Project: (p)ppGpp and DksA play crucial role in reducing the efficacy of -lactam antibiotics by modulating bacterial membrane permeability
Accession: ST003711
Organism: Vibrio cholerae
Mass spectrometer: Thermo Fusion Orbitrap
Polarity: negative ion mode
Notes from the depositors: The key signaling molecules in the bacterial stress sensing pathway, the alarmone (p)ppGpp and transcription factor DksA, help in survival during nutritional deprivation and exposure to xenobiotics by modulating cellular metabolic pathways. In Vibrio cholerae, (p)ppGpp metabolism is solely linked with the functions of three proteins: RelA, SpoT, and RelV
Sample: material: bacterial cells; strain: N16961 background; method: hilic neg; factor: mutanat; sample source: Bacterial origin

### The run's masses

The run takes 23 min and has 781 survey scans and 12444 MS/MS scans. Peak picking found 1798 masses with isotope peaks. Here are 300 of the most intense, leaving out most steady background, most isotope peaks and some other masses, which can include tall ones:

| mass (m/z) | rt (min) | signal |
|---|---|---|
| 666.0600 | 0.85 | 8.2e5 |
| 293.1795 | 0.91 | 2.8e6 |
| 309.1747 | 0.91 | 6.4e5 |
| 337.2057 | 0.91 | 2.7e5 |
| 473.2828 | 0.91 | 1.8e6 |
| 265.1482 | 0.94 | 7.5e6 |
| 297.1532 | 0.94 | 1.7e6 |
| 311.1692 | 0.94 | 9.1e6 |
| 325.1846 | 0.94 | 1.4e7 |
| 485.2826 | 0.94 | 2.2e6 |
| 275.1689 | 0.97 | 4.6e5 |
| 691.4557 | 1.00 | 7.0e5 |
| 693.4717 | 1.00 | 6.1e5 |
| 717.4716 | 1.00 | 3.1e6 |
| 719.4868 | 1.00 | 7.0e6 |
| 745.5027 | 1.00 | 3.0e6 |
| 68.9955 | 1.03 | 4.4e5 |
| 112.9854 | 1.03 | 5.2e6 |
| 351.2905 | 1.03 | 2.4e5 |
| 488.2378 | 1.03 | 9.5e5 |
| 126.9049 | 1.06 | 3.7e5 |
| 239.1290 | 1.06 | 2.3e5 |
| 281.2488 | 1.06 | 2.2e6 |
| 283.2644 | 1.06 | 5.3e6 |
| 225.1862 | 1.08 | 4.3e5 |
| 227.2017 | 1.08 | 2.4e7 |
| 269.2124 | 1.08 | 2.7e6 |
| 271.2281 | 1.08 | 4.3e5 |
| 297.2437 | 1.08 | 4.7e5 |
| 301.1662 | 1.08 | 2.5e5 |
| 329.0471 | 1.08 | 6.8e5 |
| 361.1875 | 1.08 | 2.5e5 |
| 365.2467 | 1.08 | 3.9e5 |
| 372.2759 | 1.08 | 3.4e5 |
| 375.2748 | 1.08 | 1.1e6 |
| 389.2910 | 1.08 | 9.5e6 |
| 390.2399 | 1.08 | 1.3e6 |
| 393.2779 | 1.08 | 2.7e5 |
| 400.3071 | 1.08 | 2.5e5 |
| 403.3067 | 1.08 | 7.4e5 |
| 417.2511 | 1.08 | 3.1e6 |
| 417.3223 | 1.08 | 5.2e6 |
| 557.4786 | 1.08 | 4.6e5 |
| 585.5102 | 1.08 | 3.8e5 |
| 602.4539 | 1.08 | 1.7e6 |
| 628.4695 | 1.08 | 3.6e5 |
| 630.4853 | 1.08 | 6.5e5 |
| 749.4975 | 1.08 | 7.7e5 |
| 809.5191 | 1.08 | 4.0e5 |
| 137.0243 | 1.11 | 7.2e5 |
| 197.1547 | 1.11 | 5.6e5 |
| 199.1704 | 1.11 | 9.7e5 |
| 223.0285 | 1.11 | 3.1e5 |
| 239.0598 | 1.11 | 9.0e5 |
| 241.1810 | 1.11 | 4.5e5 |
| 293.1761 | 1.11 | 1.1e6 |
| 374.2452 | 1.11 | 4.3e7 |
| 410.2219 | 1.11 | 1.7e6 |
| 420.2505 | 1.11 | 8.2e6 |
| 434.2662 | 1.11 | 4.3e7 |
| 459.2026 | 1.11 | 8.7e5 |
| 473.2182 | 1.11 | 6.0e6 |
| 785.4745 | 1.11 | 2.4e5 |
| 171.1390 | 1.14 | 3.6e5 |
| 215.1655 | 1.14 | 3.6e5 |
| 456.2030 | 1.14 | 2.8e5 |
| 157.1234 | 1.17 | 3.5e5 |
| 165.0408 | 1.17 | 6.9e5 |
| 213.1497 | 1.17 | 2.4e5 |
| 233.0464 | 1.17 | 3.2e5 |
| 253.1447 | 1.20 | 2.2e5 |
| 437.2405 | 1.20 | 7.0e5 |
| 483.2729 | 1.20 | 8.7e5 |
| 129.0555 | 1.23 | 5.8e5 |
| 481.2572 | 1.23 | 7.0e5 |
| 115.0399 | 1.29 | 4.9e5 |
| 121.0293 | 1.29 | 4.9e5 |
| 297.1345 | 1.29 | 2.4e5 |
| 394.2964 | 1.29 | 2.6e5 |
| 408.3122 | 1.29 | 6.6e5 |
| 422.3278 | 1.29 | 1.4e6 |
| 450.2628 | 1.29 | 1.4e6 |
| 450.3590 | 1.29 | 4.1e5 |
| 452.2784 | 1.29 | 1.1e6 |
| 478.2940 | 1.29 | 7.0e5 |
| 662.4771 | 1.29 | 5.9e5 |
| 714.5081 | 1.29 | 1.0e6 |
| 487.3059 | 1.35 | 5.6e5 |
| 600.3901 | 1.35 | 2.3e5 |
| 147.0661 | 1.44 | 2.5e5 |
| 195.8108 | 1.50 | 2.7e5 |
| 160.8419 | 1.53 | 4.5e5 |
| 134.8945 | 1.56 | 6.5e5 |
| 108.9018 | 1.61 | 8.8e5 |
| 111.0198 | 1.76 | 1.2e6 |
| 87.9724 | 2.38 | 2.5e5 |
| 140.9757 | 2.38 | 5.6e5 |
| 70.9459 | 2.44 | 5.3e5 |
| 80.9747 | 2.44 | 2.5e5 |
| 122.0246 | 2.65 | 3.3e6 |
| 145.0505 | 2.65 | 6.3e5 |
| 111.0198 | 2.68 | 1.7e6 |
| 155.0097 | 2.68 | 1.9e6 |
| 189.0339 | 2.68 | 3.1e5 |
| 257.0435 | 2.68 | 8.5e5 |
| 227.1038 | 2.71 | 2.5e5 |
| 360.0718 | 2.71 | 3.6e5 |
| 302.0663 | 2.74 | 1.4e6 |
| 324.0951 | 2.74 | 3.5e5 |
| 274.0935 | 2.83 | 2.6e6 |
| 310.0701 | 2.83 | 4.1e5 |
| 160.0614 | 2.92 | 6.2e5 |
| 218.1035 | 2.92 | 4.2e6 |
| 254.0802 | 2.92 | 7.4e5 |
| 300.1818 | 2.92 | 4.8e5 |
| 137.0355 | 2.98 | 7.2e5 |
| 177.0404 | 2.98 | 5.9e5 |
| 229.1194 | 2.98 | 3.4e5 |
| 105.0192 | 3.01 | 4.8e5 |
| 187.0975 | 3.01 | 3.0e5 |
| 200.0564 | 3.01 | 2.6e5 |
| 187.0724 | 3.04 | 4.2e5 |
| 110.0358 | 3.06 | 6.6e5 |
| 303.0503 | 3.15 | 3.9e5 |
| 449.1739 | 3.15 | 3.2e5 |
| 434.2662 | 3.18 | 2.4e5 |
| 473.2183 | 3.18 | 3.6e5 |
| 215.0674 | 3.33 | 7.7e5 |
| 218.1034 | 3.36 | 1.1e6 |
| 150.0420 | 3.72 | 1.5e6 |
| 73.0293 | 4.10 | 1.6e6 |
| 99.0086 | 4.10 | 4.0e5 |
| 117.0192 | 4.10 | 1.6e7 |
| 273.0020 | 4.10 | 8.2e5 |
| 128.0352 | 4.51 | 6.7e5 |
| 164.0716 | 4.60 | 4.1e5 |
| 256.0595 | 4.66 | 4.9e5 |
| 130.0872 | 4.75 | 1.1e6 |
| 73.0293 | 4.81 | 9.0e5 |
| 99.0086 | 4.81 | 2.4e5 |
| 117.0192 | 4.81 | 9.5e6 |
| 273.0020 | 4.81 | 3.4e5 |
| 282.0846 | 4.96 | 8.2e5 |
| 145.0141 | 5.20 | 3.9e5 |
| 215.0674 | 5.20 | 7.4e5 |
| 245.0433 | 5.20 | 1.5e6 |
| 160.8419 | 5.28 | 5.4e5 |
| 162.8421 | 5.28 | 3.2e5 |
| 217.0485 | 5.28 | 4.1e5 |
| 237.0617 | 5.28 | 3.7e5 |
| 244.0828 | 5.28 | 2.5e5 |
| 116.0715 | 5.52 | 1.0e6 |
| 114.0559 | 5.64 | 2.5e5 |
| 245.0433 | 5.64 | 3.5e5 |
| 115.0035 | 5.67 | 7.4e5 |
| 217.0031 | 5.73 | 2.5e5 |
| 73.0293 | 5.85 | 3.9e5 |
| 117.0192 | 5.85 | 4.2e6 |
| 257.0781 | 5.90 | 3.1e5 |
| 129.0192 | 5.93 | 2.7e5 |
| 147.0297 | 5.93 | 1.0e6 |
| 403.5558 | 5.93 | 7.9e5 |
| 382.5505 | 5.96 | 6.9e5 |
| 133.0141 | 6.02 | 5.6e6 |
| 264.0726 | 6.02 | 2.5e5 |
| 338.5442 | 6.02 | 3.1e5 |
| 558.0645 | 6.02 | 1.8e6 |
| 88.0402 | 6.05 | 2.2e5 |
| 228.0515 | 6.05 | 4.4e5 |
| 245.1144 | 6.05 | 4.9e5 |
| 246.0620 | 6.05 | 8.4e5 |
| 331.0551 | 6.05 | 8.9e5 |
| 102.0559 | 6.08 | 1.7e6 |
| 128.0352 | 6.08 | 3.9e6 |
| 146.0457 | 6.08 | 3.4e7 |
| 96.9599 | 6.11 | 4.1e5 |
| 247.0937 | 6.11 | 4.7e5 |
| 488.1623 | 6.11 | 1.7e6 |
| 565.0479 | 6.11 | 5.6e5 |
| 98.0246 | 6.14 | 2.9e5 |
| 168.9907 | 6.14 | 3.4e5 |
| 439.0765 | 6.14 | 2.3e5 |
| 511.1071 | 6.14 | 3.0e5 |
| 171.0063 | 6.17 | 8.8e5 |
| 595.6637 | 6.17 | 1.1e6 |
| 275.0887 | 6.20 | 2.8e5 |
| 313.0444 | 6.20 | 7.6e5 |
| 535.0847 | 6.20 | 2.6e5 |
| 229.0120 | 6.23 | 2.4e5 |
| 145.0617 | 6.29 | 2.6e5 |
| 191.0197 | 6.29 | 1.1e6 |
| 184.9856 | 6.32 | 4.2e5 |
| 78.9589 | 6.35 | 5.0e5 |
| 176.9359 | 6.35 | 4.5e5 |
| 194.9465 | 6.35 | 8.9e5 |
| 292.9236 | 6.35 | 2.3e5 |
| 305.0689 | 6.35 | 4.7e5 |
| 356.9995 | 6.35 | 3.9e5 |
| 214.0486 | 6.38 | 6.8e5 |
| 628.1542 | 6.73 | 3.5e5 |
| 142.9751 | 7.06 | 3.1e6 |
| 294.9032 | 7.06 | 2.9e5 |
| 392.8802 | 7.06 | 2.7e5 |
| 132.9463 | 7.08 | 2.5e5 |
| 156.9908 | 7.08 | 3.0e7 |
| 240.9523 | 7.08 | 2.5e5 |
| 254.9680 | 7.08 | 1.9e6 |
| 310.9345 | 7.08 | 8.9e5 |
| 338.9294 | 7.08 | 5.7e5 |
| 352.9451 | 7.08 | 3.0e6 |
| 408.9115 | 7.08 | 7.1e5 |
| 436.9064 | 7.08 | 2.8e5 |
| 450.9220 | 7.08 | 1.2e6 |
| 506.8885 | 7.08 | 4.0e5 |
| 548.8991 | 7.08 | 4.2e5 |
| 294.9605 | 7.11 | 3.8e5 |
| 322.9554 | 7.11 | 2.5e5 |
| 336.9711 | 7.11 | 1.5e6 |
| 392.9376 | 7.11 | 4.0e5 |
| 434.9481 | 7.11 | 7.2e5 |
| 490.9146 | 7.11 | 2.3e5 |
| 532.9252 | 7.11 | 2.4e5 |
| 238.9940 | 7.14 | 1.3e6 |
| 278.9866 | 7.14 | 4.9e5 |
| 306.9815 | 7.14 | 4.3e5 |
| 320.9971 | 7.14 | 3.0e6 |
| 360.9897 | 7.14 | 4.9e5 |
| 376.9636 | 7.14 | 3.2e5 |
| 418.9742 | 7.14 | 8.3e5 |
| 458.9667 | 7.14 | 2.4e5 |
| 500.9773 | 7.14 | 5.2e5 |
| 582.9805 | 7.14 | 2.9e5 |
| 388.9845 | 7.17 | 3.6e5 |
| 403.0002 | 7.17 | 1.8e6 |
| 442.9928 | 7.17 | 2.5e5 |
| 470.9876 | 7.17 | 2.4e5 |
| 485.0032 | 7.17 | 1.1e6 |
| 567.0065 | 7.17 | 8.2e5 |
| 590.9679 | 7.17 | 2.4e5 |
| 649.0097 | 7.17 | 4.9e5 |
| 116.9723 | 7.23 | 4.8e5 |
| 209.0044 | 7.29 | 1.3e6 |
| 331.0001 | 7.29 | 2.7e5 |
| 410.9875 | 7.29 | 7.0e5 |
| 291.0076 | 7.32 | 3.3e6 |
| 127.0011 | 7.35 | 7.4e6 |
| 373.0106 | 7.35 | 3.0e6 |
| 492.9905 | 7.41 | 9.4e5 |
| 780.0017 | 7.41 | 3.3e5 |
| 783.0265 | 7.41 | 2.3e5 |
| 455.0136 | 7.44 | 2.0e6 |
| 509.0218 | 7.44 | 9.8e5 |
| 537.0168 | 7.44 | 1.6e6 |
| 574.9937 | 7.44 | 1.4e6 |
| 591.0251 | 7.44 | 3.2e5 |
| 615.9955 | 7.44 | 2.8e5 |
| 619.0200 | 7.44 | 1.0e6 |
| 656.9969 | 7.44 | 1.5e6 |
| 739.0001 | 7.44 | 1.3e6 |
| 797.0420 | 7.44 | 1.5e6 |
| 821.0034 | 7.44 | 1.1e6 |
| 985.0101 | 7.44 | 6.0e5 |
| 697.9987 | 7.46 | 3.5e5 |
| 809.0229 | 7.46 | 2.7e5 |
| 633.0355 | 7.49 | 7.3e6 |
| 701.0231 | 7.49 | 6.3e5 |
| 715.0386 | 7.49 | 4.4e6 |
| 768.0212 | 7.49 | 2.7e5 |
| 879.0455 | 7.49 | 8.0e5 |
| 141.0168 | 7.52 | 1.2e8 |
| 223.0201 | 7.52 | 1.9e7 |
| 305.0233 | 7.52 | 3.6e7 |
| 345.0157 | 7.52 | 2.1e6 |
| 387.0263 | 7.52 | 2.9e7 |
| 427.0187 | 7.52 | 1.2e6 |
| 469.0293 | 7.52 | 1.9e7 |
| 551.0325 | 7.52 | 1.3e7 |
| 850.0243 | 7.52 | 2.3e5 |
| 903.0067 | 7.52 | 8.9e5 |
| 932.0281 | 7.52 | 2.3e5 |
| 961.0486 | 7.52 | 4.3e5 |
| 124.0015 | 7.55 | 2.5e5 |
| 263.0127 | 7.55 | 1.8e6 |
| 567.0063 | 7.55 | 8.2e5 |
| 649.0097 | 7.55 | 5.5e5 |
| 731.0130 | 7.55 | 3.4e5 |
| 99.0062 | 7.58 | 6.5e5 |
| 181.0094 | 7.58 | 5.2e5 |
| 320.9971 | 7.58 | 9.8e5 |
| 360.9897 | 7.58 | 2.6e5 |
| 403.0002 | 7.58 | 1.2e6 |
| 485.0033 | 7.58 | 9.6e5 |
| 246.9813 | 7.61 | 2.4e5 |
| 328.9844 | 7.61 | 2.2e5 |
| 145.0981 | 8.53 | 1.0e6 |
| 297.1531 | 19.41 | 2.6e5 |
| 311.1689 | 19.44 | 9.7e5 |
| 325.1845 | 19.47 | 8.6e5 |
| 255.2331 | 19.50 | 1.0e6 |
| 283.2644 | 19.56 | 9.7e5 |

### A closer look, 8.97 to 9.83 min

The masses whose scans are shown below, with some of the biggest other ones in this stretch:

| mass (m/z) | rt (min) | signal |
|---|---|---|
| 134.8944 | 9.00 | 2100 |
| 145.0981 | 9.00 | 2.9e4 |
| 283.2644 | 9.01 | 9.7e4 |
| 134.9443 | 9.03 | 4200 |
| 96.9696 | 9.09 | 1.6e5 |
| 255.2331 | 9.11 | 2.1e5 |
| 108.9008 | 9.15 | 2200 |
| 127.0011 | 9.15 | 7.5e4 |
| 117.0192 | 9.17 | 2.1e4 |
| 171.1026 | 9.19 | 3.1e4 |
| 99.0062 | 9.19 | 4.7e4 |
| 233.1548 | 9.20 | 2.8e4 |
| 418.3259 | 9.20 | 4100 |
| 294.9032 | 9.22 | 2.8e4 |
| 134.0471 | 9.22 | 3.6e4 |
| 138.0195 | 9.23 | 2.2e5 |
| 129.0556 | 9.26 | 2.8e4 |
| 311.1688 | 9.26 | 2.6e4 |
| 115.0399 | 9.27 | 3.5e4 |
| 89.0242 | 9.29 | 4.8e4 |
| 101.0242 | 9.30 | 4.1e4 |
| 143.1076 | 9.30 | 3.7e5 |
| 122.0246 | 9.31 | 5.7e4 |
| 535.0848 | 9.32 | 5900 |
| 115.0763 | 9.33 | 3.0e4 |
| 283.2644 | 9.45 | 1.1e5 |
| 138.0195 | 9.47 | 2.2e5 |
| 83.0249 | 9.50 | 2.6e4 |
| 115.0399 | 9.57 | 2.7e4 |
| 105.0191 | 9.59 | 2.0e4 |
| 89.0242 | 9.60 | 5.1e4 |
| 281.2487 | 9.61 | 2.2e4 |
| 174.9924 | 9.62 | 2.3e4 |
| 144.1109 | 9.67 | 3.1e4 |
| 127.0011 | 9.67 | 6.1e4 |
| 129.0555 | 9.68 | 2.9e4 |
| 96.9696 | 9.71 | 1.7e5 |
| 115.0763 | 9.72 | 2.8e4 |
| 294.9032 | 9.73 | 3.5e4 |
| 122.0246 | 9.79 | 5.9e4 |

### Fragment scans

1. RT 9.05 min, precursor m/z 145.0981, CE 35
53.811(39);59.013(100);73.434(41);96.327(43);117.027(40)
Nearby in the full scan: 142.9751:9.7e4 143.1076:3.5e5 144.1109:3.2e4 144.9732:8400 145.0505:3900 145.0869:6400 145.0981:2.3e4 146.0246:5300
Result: Ion formula C6H13N2O2-; adduct and structure open. A better scan would help confirm this. Much of the strong signal is not assigned to this ion.

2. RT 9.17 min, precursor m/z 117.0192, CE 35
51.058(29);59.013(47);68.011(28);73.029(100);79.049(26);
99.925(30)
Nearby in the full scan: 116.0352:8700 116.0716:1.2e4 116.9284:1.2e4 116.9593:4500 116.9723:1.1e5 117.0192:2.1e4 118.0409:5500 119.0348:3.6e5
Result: Tentative composition C4H5O4-. This spectrum alone may not be enough to confirm it. Estimated probability 0.84. The spectrum may be mixed.
Fragment ions: 59.013 = C2H3O2- loss of C2H2O2; 73.029 = C3H5O2- loss of CO2

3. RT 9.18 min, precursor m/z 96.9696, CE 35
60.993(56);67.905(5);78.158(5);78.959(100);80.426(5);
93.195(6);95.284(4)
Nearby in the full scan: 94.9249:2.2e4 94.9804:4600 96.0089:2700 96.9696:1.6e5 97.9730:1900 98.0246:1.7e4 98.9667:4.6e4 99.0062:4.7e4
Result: Tentative composition CH2ClO3-. A better scan would help confirm this. Estimated probability 0.83.
Candidates, with the chance of each: chloromethanetriol, OC(O)(O)Cl as [M-H]-, p=0.25; Carbonic acid, O=C(O)O as [M+Cl]-, p=0.06; something else, p=0.69
Fragment ions: 60.993 = CHO3- loss of HCl; 78.959 = CClO2- loss of H2O

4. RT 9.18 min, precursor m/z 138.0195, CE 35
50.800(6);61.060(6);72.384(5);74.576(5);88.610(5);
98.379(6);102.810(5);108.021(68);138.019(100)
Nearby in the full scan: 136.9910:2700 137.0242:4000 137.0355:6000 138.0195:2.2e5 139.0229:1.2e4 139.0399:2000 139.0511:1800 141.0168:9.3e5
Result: Ion formula C6H4NO3-; adduct and structure open. A better scan would help confirm this.

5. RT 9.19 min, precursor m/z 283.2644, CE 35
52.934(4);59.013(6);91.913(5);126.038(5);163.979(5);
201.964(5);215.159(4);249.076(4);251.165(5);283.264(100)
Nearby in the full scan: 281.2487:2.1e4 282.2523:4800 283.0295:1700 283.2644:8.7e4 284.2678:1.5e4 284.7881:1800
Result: Ion formula C18H35O2-; adduct and structure open.

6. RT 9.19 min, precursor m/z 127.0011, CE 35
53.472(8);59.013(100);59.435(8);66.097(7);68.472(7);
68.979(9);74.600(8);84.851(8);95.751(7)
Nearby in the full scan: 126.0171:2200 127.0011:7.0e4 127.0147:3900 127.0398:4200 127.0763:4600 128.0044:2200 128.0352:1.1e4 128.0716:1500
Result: Likely formula C3H6O4 ([M+Na-2H]-, ion C3H4NaO4-). Another ion of the same compound would help confirm this. Estimated probability 0.75.
Fragment ions: 59.013 = C2H3O2- loss of CHNaO2

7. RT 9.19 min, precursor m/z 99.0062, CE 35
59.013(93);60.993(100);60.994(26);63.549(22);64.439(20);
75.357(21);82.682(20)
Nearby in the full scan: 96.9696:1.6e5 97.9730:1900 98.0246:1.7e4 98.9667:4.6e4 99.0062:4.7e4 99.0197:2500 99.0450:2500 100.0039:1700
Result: Probably not a sample metabolite as such: salt cluster ion, C2H4O3Na-. A better scan would help confirm this. Estimated probability 0.95. The spectrum may be mixed.

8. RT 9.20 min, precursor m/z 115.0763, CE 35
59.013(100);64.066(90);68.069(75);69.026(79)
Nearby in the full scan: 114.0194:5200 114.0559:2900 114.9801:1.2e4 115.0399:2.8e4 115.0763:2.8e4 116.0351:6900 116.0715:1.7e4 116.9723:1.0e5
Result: Tentative composition C6H11O2-. Much of the strong signal is not assigned to this ion. The spectrum may be mixed.

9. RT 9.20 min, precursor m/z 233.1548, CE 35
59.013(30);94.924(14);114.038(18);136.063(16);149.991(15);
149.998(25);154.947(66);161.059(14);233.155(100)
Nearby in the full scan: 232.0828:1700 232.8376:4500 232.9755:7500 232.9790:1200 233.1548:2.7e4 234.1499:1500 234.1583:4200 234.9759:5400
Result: Tentative composition C15H21O2-. A better scan would help confirm this. Much of the strong signal is not assigned to this ion.

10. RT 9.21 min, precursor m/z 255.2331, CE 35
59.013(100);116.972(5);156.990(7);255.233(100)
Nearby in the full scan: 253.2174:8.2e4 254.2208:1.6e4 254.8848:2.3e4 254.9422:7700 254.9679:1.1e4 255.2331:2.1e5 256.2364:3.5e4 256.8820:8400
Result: Likely formula C16H32O2 ([M-H]-, ion C16H31O2-). A better scan would help confirm this. Estimated probability 0.80.
Candidates for C16H32O2 [M-H]-, with the chance of each: Tetradecyl acetate, CCCCCCCCCCCCCCOC(C)=O, p=0.11; tetradecan-2-yl acetate, CCCCCCCCCCCCC(C)OC(C)=O, p=0.03; something else, p=0.86
Fragment ions: 59.013 = C2H3O2-; 255.233 = C16H31O2- precursor

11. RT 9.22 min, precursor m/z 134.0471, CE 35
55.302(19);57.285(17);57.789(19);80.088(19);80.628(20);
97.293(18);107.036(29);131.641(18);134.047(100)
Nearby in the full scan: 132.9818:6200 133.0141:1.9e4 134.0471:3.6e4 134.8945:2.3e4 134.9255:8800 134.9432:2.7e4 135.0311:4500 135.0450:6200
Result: Ion formula C5H4N5-; adduct and structure open. A better scan would help confirm this. Much of the strong signal is not assigned to this ion.

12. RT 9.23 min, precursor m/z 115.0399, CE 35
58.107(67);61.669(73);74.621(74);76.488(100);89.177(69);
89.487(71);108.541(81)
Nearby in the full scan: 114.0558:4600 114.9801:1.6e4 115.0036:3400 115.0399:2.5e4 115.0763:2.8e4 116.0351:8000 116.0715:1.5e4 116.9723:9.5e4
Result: Ion formula C5H7O3-; adduct and structure open. A better scan would help confirm this. Much of the strong signal is not assigned to this ion. The spectrum may be mixed.

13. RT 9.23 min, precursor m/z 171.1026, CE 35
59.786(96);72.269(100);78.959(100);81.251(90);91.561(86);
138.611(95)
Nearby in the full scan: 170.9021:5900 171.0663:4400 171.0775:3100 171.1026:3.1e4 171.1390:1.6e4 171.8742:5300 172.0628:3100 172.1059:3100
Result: Tentative composition C9H15O3-. A better scan would help confirm this. Much of the strong signal is not assigned to this ion.

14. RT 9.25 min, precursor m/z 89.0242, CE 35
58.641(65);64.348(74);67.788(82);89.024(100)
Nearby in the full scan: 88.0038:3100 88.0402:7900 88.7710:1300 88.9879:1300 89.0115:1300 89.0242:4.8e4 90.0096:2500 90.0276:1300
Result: Ion formula C3H5O3-; adduct and structure open. A better scan would help confirm this. Much of the strong signal is not assigned to this ion.

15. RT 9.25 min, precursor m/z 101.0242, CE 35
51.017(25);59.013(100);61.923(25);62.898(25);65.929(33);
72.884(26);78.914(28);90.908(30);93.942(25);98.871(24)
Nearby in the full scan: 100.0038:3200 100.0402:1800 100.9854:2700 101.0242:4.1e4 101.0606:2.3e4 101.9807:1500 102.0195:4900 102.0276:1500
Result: Ion formula C4H5O3-; adduct and structure open. A better scan would help confirm this. Much of the strong signal is not assigned to this ion.

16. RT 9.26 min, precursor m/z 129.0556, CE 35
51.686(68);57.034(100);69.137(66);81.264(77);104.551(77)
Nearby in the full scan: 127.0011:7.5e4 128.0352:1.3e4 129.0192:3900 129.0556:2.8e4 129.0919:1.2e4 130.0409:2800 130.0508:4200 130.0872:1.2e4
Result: Ion formula C6H9O3-; adduct and structure open. A better scan would help confirm this. Much of the strong signal is not assigned to this ion.

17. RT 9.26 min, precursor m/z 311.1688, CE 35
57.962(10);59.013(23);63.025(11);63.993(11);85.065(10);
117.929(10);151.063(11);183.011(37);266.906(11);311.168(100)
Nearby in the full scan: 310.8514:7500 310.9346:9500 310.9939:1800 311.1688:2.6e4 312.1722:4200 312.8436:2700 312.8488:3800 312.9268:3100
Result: Tentative composition C17H27O3S-. A better scan would help confirm this.

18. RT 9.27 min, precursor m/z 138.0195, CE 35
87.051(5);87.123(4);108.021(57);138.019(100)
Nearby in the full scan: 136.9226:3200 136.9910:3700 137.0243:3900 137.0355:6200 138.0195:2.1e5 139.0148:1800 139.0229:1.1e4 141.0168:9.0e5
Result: Likely formula C6H5NO3 ([M-H]-, ion C6H4NO3-).

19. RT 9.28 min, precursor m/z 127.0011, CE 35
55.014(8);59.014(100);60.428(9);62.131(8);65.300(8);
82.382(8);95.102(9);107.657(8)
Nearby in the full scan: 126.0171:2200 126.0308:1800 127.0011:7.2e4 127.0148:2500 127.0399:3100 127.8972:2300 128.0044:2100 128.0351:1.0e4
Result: Tentative composition C3H4NaO4-. Another ion of the same compound would help confirm this. Estimated probability 0.78.
Fragment ions: 59.014 = C2H3O2- loss of CHNaO2

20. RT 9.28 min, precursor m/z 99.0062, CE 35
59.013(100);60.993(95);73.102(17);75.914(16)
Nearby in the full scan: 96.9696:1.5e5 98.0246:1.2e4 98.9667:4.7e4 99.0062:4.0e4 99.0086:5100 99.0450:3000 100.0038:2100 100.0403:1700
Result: Probably not a sample metabolite as such: salt cluster ion, C2H4O3Na-. A better scan would help confirm this. Estimated probability 0.95. The spectrum may be mixed.

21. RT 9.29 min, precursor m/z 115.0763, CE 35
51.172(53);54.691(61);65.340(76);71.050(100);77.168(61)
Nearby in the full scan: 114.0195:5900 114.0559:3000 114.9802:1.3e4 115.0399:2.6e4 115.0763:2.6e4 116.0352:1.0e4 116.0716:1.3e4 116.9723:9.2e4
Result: Ion formula C6H11O2-; adduct and structure open. A better scan would help confirm this. Much of the strong signal is not assigned to this ion. The spectrum may be mixed.

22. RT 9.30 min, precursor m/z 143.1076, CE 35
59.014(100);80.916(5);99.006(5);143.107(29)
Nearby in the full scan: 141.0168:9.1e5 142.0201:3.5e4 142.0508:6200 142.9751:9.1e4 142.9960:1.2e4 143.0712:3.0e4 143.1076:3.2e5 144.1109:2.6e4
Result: Likely formula C8H16O2 ([M-H]-, ion C8H15O2-). Estimated probability 0.79.
Candidates for C8H16O2 [M-H]-, with the chance of each: octanoate, CCCCCCCC(=O)O, p=0.33; Hexyl acetate, CCCCCCOC(C)=O, p=0.04; something else, p=0.63
Fragment ions: 59.014 = C2H3O2- loss of C6H12; 143.107 = C8H15O2- precursor

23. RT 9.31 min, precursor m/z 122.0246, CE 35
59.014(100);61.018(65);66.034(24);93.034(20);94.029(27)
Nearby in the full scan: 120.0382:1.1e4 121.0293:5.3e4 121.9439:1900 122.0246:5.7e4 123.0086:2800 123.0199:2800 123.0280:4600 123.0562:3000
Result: Likely formula C6H5NO2 ([M-H]-, ion C6H4NO2-).

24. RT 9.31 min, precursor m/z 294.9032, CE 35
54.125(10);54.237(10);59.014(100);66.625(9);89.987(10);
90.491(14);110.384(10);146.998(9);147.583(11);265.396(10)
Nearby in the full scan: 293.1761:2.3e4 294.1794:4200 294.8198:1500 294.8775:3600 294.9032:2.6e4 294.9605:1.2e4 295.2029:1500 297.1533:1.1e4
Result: Probably not a sample metabolite as such: salt cluster ion, C4H6O8ClK2-. A better scan would help confirm this. Estimated probability 0.95.

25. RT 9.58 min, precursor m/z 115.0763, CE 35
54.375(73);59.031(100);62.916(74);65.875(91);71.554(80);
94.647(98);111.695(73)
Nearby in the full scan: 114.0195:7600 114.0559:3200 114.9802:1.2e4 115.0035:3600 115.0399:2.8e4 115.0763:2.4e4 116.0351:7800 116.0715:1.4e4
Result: Tentative composition C6H11O2-. A better scan would help confirm this. Much of the strong signal is not assigned to this ion. The spectrum may be mixed.

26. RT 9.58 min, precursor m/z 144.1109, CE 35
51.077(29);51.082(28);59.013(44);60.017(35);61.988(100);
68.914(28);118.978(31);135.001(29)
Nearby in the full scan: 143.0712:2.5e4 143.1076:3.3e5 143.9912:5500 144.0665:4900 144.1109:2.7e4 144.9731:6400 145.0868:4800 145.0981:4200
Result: Ion formula C8H15O2-; adduct and structure open. What was isolated is the M+1 isotope of that ion.

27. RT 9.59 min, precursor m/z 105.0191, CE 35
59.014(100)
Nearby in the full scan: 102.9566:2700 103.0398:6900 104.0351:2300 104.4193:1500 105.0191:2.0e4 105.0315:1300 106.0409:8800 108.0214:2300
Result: Tentative composition C3H5O4-. Estimated probability 0.89.
Fragment ions: 59.014 = C2H3O2- loss of CH2O2

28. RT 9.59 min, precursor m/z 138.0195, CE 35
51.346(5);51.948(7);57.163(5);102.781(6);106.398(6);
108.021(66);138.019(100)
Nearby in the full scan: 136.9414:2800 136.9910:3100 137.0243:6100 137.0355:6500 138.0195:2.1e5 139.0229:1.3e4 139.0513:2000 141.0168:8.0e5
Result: Ion formula C6H4NO3-; adduct and structure open. A better scan would help confirm this.

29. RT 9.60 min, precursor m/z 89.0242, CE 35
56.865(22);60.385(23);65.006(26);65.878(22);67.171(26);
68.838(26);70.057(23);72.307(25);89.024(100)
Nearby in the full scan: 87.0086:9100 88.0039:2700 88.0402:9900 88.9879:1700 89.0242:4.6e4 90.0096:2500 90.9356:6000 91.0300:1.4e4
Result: Tentative composition C3H5O3-. A better scan would help confirm this. Much of the strong signal is not assigned to this ion.

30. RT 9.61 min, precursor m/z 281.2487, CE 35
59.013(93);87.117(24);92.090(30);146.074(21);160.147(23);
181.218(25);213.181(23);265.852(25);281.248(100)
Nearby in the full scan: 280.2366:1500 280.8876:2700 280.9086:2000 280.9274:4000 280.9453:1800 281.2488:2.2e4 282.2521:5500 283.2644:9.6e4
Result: Tentative composition C18H33O2-. Estimated probability 0.85.
Candidates for C18H34O2 [M-H]-, with the chance of each: 11E-Hexadecenyl acetate, CCCCC=CCCCCCCCCCCOC(C)=O, p=0.08; 7-Hexadecenyl acetate, CCCCCCCCC=CCCCCCCOC(C)=O, p=0.05; something else, p=0.87
Fragment ions: 59.013 = C2H3O2-; 87.117 = C6H15-; 281.248 = C18H33O2- precursor

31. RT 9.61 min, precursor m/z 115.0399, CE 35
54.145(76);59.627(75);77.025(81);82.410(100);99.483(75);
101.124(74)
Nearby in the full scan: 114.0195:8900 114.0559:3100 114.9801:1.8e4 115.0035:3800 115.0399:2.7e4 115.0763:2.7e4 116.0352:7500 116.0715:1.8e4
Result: Ion formula C5H7O3-; adduct and structure open. A better scan would help confirm this. Much of the strong signal is not assigned to this ion. The spectrum may be mixed.

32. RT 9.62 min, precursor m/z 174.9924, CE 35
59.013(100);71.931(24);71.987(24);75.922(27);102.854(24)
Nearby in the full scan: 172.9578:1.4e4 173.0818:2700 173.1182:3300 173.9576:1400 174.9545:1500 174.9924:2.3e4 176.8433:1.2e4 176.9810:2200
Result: Likely inorganic or metal-containing ion. Estimated probability 0.65.

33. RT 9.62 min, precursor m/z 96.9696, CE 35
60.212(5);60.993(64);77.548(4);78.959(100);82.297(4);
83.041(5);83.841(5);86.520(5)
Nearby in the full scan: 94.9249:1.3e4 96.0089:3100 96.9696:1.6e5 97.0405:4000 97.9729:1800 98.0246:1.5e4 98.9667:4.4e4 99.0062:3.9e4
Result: Likely formula CH3ClO3 ([M-H]-, ion CH2ClO3-). A better scan would help confirm this. Estimated probability 0.80.
Candidates, with the chance of each: chloromethanetriol, OC(O)(O)Cl as [M-H]-, p=0.28; Carbonic acid, O=C(O)O as [M+Cl]-, p=0.05; something else, p=0.67
Fragment ions: 60.993 = CHO3- loss of HCl; 78.959 = CClO2- loss of H2O

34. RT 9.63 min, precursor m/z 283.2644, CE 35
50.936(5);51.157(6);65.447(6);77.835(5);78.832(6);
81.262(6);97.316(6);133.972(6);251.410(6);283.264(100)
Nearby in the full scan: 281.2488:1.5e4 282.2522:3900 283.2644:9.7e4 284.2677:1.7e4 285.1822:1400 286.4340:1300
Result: Tentative composition C18H35O2-. A better scan would help confirm this.

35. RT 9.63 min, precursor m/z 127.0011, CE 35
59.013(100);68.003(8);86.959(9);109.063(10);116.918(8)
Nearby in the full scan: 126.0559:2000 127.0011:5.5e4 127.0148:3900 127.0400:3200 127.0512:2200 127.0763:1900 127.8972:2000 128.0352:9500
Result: Tentative composition C3H4NaO4-. Another ion of the same compound would help confirm this. Estimated probability 0.80.
Fragment ions: 59.013 = C2H3O2- loss of CHNaO2

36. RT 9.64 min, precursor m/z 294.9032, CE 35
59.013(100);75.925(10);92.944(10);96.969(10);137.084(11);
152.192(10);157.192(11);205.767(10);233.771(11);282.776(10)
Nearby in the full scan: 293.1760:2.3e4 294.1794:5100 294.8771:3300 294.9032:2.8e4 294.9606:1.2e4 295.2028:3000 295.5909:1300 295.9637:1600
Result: Probably not a sample metabolite as such: salt cluster ion, C4H6O8ClK2-. A better scan would help confirm this. Estimated probability 0.95.

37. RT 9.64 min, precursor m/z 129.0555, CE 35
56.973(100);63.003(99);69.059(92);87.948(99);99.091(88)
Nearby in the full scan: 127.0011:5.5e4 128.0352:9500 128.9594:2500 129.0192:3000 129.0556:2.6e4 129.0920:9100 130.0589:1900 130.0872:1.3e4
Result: Tentative composition C6H9O3-. A better scan would help confirm this. Much of the strong signal is not assigned to this ion.

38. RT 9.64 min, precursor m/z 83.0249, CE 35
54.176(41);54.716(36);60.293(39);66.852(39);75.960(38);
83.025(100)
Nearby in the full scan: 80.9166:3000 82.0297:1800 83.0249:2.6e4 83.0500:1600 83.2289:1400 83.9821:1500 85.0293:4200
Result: Tentative composition C3H3N2O-. A better scan would help confirm this. Much of the strong signal is not assigned to this ion.

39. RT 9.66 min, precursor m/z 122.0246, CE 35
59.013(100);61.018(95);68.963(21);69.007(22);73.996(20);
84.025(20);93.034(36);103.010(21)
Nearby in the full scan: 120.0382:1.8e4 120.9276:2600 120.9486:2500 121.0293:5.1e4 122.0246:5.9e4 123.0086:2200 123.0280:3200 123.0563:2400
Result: Ion formula C6H4NO2-; adduct and structure open. A better scan would help confirm this.

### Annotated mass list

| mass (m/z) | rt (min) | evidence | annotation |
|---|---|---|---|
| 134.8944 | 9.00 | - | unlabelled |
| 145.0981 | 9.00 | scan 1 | probably C6H13N2O2- (the spectrum may be mixed) |
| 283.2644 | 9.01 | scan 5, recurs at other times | probably C18H35O2- (perhaps background, or a peak's tail) |
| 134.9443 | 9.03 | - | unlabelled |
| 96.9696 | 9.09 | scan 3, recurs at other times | tentatively CH2ClO3- (perhaps background, or a peak's tail) |
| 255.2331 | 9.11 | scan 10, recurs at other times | probably C16H32O2 [M-H]- (perhaps background, or a peak's tail) |
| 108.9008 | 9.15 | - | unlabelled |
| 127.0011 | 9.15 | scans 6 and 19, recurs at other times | probably C3H6O4 [M+Na-2H]- (perhaps background, or a peak's tail) |
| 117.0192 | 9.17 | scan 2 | tentatively C4H5O4- (the spectrum may be mixed) |
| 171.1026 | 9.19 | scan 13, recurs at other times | tentatively C9H15O3- (the spectrum may be mixed) (perhaps background, or a peak's tail) |
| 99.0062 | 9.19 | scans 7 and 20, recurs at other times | probably a salt cluster ion (perhaps background, or a peak's tail) |
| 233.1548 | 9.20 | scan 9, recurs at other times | tentatively C15H21O2- (the spectrum may be mixed) (perhaps background, or a peak's tail) |
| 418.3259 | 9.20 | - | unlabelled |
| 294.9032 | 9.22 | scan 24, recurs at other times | probably a salt cluster ion (perhaps background, or a peak's tail) |
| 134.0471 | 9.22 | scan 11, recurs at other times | probably C5H4N5- (the spectrum may be mixed) (perhaps background, or a peak's tail) |
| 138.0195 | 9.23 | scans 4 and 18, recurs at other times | probably C6H5NO3 [M-H]- (perhaps background, or a peak's tail) |
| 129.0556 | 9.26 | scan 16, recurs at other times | probably C6H9O3- (the spectrum may be mixed) (perhaps background, or a peak's tail) |
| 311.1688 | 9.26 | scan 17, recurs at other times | tentatively C17H27O3S- (perhaps background, or a peak's tail) |
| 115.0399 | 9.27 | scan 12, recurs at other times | probably C5H7O3- (the spectrum may be mixed) (perhaps background, or a peak's tail) |
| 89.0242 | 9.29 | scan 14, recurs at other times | probably C3H5O3- (the spectrum may be mixed) (perhaps background, or a peak's tail) |
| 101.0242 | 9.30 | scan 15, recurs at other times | probably C4H5O3- (the spectrum may be mixed) (perhaps background, or a peak's tail) |
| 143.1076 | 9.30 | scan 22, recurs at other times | probably C8H16O2 [M-H]- (perhaps background, or a peak's tail) |
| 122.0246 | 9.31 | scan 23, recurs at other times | probably C6H5NO2 [M-H]- (perhaps background, or a peak's tail) |
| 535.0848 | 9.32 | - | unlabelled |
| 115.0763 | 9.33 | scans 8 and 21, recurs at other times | tentatively C6H11O2- (the spectrum may be mixed) (perhaps background, or a peak's tail) |
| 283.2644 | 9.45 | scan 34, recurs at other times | tentatively C18H35O2- (perhaps background, or a peak's tail) |
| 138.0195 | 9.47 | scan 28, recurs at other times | probably C6H4NO3- (perhaps background, or a peak's tail) |
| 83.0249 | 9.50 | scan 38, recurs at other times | tentatively C3H3N2O- (the spectrum may be mixed) (perhaps background, or a peak's tail) |
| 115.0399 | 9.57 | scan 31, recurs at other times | probably C5H7O3- (the spectrum may be mixed) (perhaps background, or a peak's tail) |
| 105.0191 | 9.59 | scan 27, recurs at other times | tentatively C3H5O4- (perhaps background, or a peak's tail) |
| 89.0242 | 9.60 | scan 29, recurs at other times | tentatively C3H5O3- (the spectrum may be mixed) (perhaps background, or a peak's tail) |
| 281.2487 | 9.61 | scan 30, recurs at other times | tentatively C18H33O2- (perhaps background, or a peak's tail) |
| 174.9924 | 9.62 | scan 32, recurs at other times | probably an inorganic or metal-containing ion (perhaps background, or a peak's tail) |
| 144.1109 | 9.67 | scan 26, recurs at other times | perhaps an isotope peak of C8H15O2- (perhaps background, or a peak's tail) |
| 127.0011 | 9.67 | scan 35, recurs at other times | tentatively C3H4NaO4- (perhaps background, or a peak's tail) |
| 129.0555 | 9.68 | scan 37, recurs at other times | tentatively C6H9O3- (the spectrum may be mixed) (perhaps background, or a peak's tail) |
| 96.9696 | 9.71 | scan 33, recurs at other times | probably CH3ClO3 [M-H]- (perhaps background, or a peak's tail) |
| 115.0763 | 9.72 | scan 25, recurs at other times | tentatively C6H11O2- (the spectrum may be mixed) (perhaps background, or a peak's tail) |
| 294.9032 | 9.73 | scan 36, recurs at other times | probably a salt cluster ion (perhaps background, or a peak's tail) |
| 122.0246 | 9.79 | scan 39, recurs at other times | probably C6H4NO2- (perhaps background, or a peak's tail) |